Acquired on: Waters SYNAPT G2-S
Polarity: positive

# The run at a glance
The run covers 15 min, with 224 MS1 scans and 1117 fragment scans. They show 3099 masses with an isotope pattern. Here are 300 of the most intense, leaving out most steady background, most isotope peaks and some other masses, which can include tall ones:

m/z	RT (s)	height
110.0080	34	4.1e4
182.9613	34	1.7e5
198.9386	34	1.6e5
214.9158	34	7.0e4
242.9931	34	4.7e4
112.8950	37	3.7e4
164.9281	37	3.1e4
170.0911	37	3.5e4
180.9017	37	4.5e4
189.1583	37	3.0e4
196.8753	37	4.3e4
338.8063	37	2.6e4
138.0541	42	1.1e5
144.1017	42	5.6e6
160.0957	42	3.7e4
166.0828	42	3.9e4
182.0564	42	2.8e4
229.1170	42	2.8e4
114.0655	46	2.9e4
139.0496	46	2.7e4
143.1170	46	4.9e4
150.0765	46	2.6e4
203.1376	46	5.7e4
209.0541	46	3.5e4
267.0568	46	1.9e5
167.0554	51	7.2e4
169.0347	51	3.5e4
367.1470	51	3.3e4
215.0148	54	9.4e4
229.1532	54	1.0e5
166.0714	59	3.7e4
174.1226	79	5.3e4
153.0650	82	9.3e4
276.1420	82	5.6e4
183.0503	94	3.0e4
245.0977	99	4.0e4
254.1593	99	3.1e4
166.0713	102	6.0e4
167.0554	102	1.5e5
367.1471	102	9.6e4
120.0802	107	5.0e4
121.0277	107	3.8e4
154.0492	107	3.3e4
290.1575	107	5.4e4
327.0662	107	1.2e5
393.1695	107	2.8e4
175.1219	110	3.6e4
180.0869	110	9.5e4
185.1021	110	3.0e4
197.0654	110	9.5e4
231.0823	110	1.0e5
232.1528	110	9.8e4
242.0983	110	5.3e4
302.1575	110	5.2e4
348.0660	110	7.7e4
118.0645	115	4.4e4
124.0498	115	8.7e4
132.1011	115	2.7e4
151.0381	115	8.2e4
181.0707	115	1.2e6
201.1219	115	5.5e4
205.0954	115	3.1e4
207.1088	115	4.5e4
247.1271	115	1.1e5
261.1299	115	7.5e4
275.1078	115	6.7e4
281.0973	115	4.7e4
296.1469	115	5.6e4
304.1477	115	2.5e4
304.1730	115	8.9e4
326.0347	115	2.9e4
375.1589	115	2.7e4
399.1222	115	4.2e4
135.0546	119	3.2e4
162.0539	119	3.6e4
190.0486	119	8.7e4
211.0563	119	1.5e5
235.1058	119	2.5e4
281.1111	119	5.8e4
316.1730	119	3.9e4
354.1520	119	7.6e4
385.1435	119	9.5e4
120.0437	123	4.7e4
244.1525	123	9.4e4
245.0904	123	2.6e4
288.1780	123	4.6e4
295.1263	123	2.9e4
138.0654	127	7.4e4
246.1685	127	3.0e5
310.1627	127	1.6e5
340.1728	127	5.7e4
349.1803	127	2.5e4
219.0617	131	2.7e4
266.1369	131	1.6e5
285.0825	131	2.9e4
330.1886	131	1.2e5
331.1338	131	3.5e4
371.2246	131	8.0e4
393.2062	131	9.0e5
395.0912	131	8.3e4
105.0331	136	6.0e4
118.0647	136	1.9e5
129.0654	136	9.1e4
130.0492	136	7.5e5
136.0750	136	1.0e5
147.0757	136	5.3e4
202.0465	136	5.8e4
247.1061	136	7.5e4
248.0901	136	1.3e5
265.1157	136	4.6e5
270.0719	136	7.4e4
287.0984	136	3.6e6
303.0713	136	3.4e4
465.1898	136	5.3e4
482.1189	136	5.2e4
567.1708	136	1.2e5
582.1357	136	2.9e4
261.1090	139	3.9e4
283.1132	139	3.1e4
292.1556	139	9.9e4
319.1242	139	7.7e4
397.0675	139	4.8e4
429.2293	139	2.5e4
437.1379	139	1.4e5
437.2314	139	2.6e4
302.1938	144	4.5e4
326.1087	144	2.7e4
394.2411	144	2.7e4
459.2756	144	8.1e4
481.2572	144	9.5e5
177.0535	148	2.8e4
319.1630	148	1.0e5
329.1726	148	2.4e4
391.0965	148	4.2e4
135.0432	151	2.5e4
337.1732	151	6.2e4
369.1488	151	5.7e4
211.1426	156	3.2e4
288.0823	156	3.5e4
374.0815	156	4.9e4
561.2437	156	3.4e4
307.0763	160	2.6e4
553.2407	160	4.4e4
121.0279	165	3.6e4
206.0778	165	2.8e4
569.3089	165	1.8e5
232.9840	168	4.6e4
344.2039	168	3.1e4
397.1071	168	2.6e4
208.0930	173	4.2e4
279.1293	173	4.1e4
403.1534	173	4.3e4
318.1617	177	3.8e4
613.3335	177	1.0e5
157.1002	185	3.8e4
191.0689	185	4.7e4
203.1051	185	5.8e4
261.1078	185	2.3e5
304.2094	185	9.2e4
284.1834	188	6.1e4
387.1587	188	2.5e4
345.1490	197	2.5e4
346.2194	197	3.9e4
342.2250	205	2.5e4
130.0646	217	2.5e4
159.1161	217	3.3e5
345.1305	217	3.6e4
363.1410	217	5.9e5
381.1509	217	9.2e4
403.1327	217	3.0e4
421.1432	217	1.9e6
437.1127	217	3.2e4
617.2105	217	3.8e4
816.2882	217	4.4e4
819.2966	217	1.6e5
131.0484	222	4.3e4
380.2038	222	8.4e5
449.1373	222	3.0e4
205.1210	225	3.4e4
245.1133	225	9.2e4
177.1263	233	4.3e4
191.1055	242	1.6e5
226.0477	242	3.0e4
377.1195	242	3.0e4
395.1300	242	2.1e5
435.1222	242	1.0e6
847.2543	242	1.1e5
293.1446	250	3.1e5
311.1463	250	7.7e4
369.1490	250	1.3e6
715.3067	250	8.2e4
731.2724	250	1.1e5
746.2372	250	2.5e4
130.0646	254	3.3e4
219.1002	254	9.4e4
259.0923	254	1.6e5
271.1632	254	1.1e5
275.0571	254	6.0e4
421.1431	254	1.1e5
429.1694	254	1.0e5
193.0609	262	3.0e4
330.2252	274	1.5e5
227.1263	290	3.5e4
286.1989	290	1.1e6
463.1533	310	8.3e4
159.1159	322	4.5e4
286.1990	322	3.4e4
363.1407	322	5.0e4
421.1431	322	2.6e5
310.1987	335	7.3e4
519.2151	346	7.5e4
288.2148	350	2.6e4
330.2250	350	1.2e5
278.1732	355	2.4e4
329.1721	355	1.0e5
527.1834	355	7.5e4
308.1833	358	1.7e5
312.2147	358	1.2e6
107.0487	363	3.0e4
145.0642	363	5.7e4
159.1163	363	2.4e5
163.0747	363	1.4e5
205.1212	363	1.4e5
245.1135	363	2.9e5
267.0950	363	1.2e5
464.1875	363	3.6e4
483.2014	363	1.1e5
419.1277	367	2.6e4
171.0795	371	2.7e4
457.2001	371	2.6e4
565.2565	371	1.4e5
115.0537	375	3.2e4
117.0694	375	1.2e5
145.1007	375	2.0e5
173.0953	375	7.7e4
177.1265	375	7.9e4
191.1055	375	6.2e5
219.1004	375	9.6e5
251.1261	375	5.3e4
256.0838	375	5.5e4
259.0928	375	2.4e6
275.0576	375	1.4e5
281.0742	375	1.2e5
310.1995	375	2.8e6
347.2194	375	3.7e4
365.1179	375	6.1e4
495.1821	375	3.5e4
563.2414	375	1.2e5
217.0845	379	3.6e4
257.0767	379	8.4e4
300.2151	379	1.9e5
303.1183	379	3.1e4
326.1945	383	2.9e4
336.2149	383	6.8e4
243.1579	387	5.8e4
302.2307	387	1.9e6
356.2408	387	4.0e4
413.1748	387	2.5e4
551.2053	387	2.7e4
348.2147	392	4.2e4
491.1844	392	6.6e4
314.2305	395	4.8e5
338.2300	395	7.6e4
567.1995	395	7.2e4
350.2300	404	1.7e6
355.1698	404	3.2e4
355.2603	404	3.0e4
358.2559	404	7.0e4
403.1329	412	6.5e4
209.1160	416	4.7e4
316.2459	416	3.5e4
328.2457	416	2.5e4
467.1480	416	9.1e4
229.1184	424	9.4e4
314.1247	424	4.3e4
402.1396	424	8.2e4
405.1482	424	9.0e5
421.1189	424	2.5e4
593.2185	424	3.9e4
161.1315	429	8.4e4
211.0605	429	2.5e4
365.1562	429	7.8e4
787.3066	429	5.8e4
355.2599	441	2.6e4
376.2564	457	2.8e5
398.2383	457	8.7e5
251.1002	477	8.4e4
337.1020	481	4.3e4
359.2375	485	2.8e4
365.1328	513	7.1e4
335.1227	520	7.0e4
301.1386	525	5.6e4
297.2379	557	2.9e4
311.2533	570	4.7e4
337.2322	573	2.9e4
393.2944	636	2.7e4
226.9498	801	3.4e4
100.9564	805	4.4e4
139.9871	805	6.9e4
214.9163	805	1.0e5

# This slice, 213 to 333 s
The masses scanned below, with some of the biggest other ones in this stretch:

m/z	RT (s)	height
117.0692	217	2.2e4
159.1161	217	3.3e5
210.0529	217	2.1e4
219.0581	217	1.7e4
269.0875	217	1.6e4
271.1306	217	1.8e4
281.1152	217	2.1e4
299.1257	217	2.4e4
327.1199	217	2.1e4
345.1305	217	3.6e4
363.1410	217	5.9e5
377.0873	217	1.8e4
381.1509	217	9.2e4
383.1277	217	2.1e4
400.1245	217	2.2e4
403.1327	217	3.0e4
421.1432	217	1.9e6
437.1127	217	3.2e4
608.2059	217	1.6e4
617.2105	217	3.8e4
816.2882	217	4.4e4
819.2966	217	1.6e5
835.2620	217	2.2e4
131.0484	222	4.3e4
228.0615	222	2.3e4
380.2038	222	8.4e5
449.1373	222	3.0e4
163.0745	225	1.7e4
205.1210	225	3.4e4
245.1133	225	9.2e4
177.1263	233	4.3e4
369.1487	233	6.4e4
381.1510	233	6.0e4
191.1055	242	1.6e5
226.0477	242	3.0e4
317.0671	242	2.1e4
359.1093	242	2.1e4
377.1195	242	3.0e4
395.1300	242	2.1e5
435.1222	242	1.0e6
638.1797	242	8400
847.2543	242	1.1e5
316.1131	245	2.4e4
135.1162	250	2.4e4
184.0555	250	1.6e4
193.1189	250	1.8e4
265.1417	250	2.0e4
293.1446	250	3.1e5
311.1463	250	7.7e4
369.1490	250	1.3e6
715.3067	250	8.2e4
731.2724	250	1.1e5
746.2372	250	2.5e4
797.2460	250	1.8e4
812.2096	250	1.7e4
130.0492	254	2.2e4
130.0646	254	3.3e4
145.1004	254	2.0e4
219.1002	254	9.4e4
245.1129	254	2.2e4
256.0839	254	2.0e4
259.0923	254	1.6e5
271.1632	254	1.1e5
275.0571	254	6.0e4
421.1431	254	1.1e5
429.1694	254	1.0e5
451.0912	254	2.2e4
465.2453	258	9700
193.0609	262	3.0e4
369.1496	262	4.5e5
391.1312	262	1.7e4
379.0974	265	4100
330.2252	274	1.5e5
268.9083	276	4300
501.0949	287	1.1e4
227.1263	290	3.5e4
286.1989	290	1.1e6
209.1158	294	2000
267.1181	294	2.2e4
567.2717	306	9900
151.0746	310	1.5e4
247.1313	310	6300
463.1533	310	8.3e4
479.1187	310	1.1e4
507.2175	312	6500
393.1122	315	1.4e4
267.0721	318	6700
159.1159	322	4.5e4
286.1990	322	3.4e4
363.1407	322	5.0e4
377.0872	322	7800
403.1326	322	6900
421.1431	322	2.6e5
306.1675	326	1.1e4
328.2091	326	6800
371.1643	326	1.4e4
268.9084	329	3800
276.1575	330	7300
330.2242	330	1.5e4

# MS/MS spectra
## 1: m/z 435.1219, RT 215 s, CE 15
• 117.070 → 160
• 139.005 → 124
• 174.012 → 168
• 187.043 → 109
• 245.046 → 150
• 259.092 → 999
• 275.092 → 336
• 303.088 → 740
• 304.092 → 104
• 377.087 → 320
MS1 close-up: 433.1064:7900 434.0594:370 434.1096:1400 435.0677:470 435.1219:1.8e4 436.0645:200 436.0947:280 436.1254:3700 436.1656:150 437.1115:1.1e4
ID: Mass differences fit C6H8O6 to 259.092. By mass alone: 117.070 C9H9+.

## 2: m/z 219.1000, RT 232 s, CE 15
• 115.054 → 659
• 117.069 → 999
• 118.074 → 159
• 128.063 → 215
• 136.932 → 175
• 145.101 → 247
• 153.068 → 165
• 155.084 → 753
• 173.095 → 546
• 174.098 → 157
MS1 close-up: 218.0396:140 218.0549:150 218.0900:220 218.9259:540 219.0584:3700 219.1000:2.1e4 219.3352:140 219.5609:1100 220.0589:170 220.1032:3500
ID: Composition C13H15O3+; not identified further. A better scan would help confirm this. Estimated probability 0.98.
Annotated peaks: m/z 173.095 C12H13O+ loss of CH2O2 | m/z 145.101 C11H13+ loss of C2H2O3 | m/z 117.069 C9H9+ | m/z 115.054 C9H7+

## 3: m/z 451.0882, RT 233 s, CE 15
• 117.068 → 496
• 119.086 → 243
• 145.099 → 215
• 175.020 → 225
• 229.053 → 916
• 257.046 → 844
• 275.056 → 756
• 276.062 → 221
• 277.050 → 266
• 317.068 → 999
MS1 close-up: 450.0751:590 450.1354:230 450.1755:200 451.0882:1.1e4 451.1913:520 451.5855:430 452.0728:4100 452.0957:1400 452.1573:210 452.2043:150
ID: Mass differences fit C6H8O6 to 275.056. By mass alone: 119.086 C9H11+.

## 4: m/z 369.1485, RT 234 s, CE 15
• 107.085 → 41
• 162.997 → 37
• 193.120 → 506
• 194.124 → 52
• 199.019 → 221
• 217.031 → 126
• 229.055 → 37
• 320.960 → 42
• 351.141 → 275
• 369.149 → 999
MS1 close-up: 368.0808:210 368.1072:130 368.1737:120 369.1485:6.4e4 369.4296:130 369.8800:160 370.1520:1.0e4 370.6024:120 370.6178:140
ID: Best ion formula, uncertain: C16H26NaO8+. A better scan would help confirm this. Estimated probability 0.75.
Annotated peaks: m/z 369.149 C16H26NaO8+ precursor | m/z 351.141 C16H24NaO7+ loss of H2O | m/z 217.031 C6H10NaO7+ | m/z 193.120 C10H18NaO2+ | m/z 107.085 C8H11+

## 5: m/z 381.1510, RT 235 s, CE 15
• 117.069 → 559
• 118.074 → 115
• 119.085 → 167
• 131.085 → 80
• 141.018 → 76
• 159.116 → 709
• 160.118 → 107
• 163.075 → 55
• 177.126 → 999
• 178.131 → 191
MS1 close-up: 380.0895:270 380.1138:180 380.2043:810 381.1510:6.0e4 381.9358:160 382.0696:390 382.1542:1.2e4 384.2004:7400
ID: Candidate ion formulas, none certain: C14H25N2O10+ 0.16.

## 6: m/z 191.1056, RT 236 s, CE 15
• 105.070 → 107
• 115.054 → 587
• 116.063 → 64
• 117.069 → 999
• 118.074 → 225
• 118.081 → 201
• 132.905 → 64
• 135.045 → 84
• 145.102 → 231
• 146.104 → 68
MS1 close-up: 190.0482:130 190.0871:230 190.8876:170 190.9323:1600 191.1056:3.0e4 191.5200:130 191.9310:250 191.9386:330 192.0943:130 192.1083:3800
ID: Composition C12H15O2+; not identified further. A better scan would help confirm this.

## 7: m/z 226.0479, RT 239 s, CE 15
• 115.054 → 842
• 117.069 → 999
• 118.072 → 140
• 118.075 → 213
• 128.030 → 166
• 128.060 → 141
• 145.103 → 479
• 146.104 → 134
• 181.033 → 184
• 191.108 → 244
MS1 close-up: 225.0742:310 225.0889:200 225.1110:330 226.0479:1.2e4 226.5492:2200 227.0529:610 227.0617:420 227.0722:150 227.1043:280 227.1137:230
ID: Reads as multiply charged ion. This ion alone may not settle the call. Estimated probability 0.90.

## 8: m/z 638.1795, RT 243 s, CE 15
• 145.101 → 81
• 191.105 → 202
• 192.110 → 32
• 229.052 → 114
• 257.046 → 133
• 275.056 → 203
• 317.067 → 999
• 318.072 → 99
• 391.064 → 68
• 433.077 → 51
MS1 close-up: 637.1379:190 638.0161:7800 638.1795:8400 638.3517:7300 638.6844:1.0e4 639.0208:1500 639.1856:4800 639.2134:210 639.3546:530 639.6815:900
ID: Reads as multiply charged ion. This ion alone may not settle the call. Estimated probability 0.90. The spectrum may be mixed.

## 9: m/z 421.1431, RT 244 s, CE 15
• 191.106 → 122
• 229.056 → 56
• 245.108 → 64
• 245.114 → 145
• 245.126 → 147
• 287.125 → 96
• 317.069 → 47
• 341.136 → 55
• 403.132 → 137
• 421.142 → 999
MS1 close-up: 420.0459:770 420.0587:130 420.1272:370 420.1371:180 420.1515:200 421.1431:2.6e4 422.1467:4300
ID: Mass differences fit H2O to 403.132. Candidate ion formulas, none certain: C20H25N2O6S+ 0.33.

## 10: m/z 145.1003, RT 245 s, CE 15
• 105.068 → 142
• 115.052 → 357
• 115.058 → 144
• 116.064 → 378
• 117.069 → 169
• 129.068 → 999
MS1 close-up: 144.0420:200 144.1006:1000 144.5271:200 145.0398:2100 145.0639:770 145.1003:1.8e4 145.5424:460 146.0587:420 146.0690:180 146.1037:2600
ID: Composition C11H13+; not identified further. May be an in-source fragment. Much of the strong signal is not assigned to this ion.

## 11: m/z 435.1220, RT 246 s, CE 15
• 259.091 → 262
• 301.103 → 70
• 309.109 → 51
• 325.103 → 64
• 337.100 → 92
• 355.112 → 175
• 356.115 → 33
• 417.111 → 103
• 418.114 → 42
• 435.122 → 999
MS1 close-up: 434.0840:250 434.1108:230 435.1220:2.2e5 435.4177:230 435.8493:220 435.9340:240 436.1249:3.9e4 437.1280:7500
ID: Mass differences fit H2O to 417.111, C6H8O6 to 259.091. Candidate ion formulas, none certain: C20H23N2O7S+ 0.61. If right, neutral C20H22N2O7S, [M+H]+. Under C20H23N2O7S+: assigned product ions: 417.111 C20H21N2O6S+, 355.112 C19H19N2O3S+, 337.100 C19H17N2O2S+, 309.109 C14H17N2O6+.

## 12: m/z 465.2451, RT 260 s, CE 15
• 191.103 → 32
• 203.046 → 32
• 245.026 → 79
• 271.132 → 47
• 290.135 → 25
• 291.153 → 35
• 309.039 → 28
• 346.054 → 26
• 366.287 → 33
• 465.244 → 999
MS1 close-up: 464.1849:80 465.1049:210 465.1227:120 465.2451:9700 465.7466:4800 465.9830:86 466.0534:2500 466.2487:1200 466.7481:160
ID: No annotation.

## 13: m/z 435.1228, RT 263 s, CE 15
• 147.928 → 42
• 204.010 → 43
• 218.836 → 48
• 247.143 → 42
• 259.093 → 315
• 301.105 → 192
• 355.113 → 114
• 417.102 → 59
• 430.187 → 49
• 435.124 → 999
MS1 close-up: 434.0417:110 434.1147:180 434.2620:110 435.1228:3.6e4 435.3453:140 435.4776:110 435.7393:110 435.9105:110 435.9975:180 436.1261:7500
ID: Best ion formula, uncertain: C19H24NaO10+. A better scan would help confirm this. Estimated probability 0.78.
Annotated peaks: m/z 435.124 C19H24NaO10+ precursor | m/z 355.113 C18H20NaO6+ loss of CH4O4 | m/z 259.093 C13H16NaO4+

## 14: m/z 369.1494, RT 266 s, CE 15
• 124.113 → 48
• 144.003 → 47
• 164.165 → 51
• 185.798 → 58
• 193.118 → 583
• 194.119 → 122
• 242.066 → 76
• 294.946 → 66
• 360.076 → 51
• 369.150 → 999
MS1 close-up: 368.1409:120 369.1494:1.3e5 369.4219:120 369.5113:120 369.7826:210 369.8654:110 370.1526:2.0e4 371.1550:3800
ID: Best ion formula, uncertain: C16H26NaO8+. A better scan would help confirm this.

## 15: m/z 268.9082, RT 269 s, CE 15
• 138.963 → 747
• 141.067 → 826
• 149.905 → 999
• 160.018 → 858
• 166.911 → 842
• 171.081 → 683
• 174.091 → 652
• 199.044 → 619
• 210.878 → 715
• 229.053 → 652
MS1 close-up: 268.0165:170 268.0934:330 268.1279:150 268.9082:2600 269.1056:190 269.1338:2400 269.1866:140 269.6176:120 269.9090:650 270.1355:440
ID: Unknown. The spectrum may be mixed.

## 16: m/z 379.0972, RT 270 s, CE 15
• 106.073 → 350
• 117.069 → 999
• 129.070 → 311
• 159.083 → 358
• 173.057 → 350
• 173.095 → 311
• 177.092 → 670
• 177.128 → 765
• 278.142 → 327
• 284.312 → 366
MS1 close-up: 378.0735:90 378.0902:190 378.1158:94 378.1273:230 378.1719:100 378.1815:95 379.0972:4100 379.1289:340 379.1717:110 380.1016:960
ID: Unassigned.

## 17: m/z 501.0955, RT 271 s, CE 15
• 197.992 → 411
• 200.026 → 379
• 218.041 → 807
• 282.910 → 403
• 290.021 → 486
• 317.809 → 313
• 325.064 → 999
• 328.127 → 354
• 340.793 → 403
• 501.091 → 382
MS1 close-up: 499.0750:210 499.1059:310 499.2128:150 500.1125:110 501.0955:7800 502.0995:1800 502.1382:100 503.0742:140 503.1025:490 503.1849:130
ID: Best ion formula, uncertain: C22H22NaO12+. A better scan would help confirm this.

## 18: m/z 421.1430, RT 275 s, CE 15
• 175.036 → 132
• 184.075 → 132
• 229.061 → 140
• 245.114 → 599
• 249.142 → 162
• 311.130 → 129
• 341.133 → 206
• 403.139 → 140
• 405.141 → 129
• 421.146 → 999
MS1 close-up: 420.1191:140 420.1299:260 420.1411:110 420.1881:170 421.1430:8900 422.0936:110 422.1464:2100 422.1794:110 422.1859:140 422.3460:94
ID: Best ion formula, uncertain: C19H26NaO9+. A better scan would help confirm this.

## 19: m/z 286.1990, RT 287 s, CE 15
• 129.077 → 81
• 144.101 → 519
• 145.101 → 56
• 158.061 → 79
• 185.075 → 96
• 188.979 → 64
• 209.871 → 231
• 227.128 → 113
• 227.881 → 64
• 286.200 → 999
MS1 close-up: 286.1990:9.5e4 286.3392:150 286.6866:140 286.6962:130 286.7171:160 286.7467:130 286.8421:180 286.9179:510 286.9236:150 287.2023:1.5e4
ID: Composition C15H28NO4+; not identified further. A better scan would help confirm this.

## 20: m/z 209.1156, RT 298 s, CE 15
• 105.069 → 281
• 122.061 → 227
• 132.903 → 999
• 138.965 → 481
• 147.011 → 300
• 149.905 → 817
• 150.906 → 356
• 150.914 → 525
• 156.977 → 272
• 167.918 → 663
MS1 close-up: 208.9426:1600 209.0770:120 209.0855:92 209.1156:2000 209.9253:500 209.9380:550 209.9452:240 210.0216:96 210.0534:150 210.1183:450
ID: Composition C12H17O3+; not identified further. A better scan would help confirm this. Much of the strong signal is not assigned to this ion. The spectrum may be mixed.

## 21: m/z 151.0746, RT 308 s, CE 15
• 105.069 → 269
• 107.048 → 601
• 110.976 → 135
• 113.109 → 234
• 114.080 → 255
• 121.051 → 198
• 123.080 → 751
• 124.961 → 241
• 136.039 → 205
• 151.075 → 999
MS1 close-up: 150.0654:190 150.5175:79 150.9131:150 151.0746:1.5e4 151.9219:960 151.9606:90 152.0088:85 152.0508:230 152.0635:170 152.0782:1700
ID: Ion C9H11O2+, likely [M+H]+ of C9H10O2; structure open. Estimated probability 0.74.
Annotated peaks: m/z 151.075 C9H11O2+ precursor | m/z 123.080 C8H11O+ loss of CO | m/z 107.048 C7H7O+ loss of C2H4O | m/z 105.069 C8H9+ loss of CH2O2

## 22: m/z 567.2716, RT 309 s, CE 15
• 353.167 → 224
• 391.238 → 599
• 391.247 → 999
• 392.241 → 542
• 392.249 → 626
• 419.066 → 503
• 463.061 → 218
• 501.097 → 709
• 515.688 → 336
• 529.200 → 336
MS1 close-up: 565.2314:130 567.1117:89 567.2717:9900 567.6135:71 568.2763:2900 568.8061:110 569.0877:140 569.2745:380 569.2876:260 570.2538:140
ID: Best ion formula, uncertain: C27H44NaO11+. A better scan would help confirm this. Much of the strong signal is not assigned to this ion.

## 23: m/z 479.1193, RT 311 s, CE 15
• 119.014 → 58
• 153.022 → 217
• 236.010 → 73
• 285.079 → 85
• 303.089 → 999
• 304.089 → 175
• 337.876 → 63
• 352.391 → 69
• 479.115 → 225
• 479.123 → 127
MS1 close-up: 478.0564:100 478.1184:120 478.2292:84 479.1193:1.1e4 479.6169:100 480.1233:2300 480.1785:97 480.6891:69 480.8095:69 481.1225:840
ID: Composition C22H23O12+; not identified further. A better scan would help confirm this. Estimated probability 0.96.
Annotated peaks: m/z 479.123 C22H23O12+ precursor | m/z 479.115 C22H23O12+ precursor | m/z 303.089 C16H15O6+

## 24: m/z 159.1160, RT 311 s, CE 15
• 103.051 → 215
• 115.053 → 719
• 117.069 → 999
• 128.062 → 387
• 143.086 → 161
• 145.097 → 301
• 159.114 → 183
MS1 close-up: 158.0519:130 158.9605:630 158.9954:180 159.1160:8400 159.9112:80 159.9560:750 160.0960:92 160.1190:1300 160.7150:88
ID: Composition C12H15+; not identified further. A better scan would help confirm this.

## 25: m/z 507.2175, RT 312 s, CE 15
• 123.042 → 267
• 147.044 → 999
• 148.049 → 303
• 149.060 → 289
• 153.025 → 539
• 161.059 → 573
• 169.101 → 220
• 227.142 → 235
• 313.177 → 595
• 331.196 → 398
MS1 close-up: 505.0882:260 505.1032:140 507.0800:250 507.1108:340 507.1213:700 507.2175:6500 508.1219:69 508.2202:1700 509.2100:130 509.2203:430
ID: No confident match or formula.

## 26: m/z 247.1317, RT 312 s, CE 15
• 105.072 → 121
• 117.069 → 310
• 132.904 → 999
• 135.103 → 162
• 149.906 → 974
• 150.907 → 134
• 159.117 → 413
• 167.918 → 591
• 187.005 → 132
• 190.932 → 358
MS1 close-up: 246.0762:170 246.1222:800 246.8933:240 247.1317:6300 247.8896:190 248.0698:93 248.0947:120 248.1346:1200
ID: Composition C15H19O3+; not identified further. A better scan would help confirm this. Much of the strong signal is not assigned to this ion.

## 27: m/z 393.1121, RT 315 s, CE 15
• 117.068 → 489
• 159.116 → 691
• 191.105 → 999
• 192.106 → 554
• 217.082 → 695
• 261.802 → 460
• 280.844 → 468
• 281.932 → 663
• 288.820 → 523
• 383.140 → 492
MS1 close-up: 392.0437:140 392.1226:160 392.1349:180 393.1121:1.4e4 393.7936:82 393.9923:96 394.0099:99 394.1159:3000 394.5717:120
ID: Mass differences fit C6H8O6 to 217.082. Candidate ion formulas, none certain: C18H21N2O6S+ 0.09.

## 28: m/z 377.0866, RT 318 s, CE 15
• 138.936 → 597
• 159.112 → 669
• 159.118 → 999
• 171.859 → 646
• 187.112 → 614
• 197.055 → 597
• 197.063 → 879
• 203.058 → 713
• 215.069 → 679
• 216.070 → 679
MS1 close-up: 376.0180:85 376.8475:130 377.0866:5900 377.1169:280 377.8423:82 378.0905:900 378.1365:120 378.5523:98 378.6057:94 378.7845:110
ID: By mass alone: 159.118 C12H15+.

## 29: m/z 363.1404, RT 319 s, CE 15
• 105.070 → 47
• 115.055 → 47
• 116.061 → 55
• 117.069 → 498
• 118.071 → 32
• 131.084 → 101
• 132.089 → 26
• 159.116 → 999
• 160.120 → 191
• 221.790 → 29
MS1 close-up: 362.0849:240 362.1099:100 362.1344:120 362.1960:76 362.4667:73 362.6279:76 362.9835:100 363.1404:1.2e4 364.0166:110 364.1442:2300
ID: Best ion formula, uncertain: C18H23N2O4S+. This ion alone may not settle the call. Estimated probability 0.56.
Annotated peaks: m/z 159.116 C12H15+ | m/z 131.084 C10H11+ | m/z 117.069 C9H9+ | m/z 115.055 C9H7+ | m/z 105.070 C8H9+

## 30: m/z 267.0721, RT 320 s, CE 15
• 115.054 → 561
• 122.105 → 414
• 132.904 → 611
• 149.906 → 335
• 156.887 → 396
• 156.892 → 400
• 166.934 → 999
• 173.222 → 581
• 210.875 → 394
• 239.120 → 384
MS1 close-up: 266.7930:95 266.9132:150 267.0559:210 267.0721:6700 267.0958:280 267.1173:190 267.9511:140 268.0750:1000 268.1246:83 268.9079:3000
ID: Best ion formula, uncertain: C13H12N2NaO3+. A better scan would help confirm this. Much of the strong signal is not assigned to this ion.

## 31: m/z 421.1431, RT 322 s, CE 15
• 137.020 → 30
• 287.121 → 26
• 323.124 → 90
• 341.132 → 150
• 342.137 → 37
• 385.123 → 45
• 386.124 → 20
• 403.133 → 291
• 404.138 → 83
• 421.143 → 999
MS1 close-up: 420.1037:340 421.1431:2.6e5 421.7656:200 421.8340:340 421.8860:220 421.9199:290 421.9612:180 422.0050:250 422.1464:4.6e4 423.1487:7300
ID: Mass differences fit H2O to 403.133, 2 H2O to 385.123. Candidate ion formulas, none certain: C20H25N2O6S+ 0.42.

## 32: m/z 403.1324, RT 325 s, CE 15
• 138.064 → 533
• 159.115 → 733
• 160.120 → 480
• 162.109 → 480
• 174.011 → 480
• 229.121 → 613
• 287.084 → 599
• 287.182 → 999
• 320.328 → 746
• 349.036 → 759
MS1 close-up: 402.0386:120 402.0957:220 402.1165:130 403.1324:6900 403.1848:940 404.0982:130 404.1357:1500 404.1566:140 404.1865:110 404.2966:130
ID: Best ion formula, uncertain: C19H24NaO8+. This ion alone may not settle the call. Much of the strong signal is not assigned to this ion.

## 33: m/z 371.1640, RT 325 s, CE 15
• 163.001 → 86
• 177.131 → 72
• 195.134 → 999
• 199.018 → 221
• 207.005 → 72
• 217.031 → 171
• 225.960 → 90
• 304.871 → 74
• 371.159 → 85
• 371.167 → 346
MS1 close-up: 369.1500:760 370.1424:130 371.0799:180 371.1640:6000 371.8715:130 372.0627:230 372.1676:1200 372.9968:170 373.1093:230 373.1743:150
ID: Best ion formula, uncertain: C16H28NaO8+. A better scan would help confirm this. Estimated probability 0.75.
Annotated peaks: m/z 371.167 C16H28NaO8+ precursor | m/z 217.031 C6H10NaO7+ | m/z 195.134 C10H20NaO2+

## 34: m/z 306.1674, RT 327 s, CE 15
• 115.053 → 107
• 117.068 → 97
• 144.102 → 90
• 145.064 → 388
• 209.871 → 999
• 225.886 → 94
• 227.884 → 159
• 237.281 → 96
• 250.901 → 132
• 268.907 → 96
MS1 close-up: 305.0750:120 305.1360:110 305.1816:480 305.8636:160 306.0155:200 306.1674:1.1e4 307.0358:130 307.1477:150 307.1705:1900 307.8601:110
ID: Best ion formula, uncertain: C17H24NO4+. A better scan would help confirm this. Much of the strong signal is not assigned to this ion.

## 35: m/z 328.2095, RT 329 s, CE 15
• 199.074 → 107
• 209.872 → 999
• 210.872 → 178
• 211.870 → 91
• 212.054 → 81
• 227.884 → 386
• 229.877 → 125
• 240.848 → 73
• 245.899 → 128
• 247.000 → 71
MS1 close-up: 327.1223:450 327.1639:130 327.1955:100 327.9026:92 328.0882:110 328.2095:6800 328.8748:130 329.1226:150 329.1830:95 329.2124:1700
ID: Best ion formula, uncertain: C17H30NO5+. This ion alone may not settle the call. Much of the strong signal is not assigned to this ion.

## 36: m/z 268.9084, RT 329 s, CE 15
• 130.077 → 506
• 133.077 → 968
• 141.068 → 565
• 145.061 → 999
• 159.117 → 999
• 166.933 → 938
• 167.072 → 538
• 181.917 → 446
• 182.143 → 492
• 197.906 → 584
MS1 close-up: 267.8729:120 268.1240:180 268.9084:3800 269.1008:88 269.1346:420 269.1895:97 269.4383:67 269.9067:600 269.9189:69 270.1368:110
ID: No confident match or formula.

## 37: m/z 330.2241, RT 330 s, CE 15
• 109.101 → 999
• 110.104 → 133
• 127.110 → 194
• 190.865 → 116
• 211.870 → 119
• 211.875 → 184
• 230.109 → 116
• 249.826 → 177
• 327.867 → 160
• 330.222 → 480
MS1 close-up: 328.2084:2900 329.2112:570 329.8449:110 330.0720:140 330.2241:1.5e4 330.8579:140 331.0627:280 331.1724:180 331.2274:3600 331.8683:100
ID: Best ion formula, uncertain: C17H32NO5+. A better scan would help confirm this.

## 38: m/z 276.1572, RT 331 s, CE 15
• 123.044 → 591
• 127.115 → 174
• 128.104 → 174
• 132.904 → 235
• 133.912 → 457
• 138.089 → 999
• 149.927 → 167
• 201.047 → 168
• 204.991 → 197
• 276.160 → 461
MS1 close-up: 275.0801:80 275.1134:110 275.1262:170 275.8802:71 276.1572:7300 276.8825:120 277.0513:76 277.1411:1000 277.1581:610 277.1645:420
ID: Composition C16H22NO3+; not identified further. A better scan would help confirm this. Much of the strong signal is not assigned to this ion.

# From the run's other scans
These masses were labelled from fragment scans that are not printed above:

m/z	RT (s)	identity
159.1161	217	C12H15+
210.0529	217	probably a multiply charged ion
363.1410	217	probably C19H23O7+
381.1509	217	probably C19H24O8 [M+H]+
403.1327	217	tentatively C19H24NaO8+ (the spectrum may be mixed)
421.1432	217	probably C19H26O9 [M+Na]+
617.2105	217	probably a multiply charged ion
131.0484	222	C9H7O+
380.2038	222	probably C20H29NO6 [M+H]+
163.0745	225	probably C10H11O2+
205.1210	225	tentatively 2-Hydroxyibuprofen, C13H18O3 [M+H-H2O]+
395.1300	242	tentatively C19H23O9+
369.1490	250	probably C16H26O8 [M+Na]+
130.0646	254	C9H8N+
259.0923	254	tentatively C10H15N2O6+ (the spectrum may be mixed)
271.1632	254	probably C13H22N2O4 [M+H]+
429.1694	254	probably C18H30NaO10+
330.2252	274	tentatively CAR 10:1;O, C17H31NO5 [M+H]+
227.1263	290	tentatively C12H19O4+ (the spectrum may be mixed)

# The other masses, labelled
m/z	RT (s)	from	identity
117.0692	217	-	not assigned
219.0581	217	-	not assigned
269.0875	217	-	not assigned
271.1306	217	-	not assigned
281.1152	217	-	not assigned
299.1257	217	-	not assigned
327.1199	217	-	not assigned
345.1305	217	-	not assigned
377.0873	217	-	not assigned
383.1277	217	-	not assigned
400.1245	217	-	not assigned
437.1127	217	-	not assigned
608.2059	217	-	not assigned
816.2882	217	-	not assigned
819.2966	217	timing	probably [2M+Na]+ of the molecule that gives 421.1432 (C19H26O9)
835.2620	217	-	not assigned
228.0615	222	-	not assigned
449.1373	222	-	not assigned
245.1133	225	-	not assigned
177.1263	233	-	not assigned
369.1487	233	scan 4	tentatively C16H26NaO8+
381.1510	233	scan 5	not assigned
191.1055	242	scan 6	probably C12H15O2+
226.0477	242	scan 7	probably a multiply charged ion
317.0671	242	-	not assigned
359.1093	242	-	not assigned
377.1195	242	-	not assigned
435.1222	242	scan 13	tentatively C19H24NaO10+
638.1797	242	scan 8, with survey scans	probably an isotope peak of 636.1803
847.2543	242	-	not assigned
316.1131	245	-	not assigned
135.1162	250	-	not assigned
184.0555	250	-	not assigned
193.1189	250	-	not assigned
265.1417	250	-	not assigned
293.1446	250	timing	probably [M+Na]+ of the molecule that gives 271.1632 (C13H22N2O4)
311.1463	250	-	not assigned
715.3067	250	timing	probably [2M+Na]+ of the molecule that gives 369.1490 (C16H26O8)
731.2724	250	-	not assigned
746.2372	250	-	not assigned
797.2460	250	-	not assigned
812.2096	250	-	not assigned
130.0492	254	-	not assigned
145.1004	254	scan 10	probably C11H13+ (the spectrum may be mixed)
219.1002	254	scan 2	probably C13H15O3+
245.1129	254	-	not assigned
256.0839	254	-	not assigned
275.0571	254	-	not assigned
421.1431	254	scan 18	tentatively C19H26NaO9+
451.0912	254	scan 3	not assigned
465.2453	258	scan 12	not assigned
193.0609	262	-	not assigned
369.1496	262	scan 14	tentatively C16H26NaO8+
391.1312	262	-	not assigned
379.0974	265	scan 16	not assigned
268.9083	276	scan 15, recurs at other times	not assigned (perhaps background, or a peak's tail)
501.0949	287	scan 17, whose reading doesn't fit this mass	not assigned
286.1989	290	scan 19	probably C15H28NO4+
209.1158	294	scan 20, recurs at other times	probably C12H17O3+ (the spectrum may be mixed) (perhaps background, or a peak's tail)
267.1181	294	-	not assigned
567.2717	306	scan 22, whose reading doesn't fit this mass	not assigned
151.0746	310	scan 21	probably C9H10O2 [M+H]+
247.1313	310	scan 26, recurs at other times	probably C15H19O3+ (the spectrum may be mixed) (perhaps background, or a peak's tail)
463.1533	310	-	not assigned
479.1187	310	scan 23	probably C22H23O12+
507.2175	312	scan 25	not assigned
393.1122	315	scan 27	not assigned
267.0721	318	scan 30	tentatively C13H12N2NaO3+ (the spectrum may be mixed)
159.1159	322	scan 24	probably C12H15+
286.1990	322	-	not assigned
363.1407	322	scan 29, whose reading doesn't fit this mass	not assigned
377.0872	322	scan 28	not assigned
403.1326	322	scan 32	tentatively C19H24NaO8+ (the spectrum may be mixed)
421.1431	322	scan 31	not assigned
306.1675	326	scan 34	tentatively C17H24NO4+ (the spectrum may be mixed)
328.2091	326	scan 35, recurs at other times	tentatively C17H30NO5+ (the spectrum may be mixed) (perhaps background, or a peak's tail)
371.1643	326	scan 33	tentatively C16H28NaO8+
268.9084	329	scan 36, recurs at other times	not assigned (perhaps background, or a peak's tail)
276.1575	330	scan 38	probably C16H22NO3+ (the spectrum may be mixed)
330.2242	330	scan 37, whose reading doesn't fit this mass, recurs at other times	not assigned (perhaps background, or a peak's tail)

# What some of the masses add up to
- At 217 s, 2 masses probably come from one molecule, C19H26O9: 421.1432 [M+Na]+ and 819.2966 [2M+Na]+.
- At 250 s, 2 masses probably come from one molecule, C16H26O8: 369.1490 [M+Na]+ and 715.3067 [2M+Na]+.
- At 254 s, 2 masses probably come from one molecule, C13H22N2O4: 271.1632 [M+H]+ and 293.1446 [M+Na]+.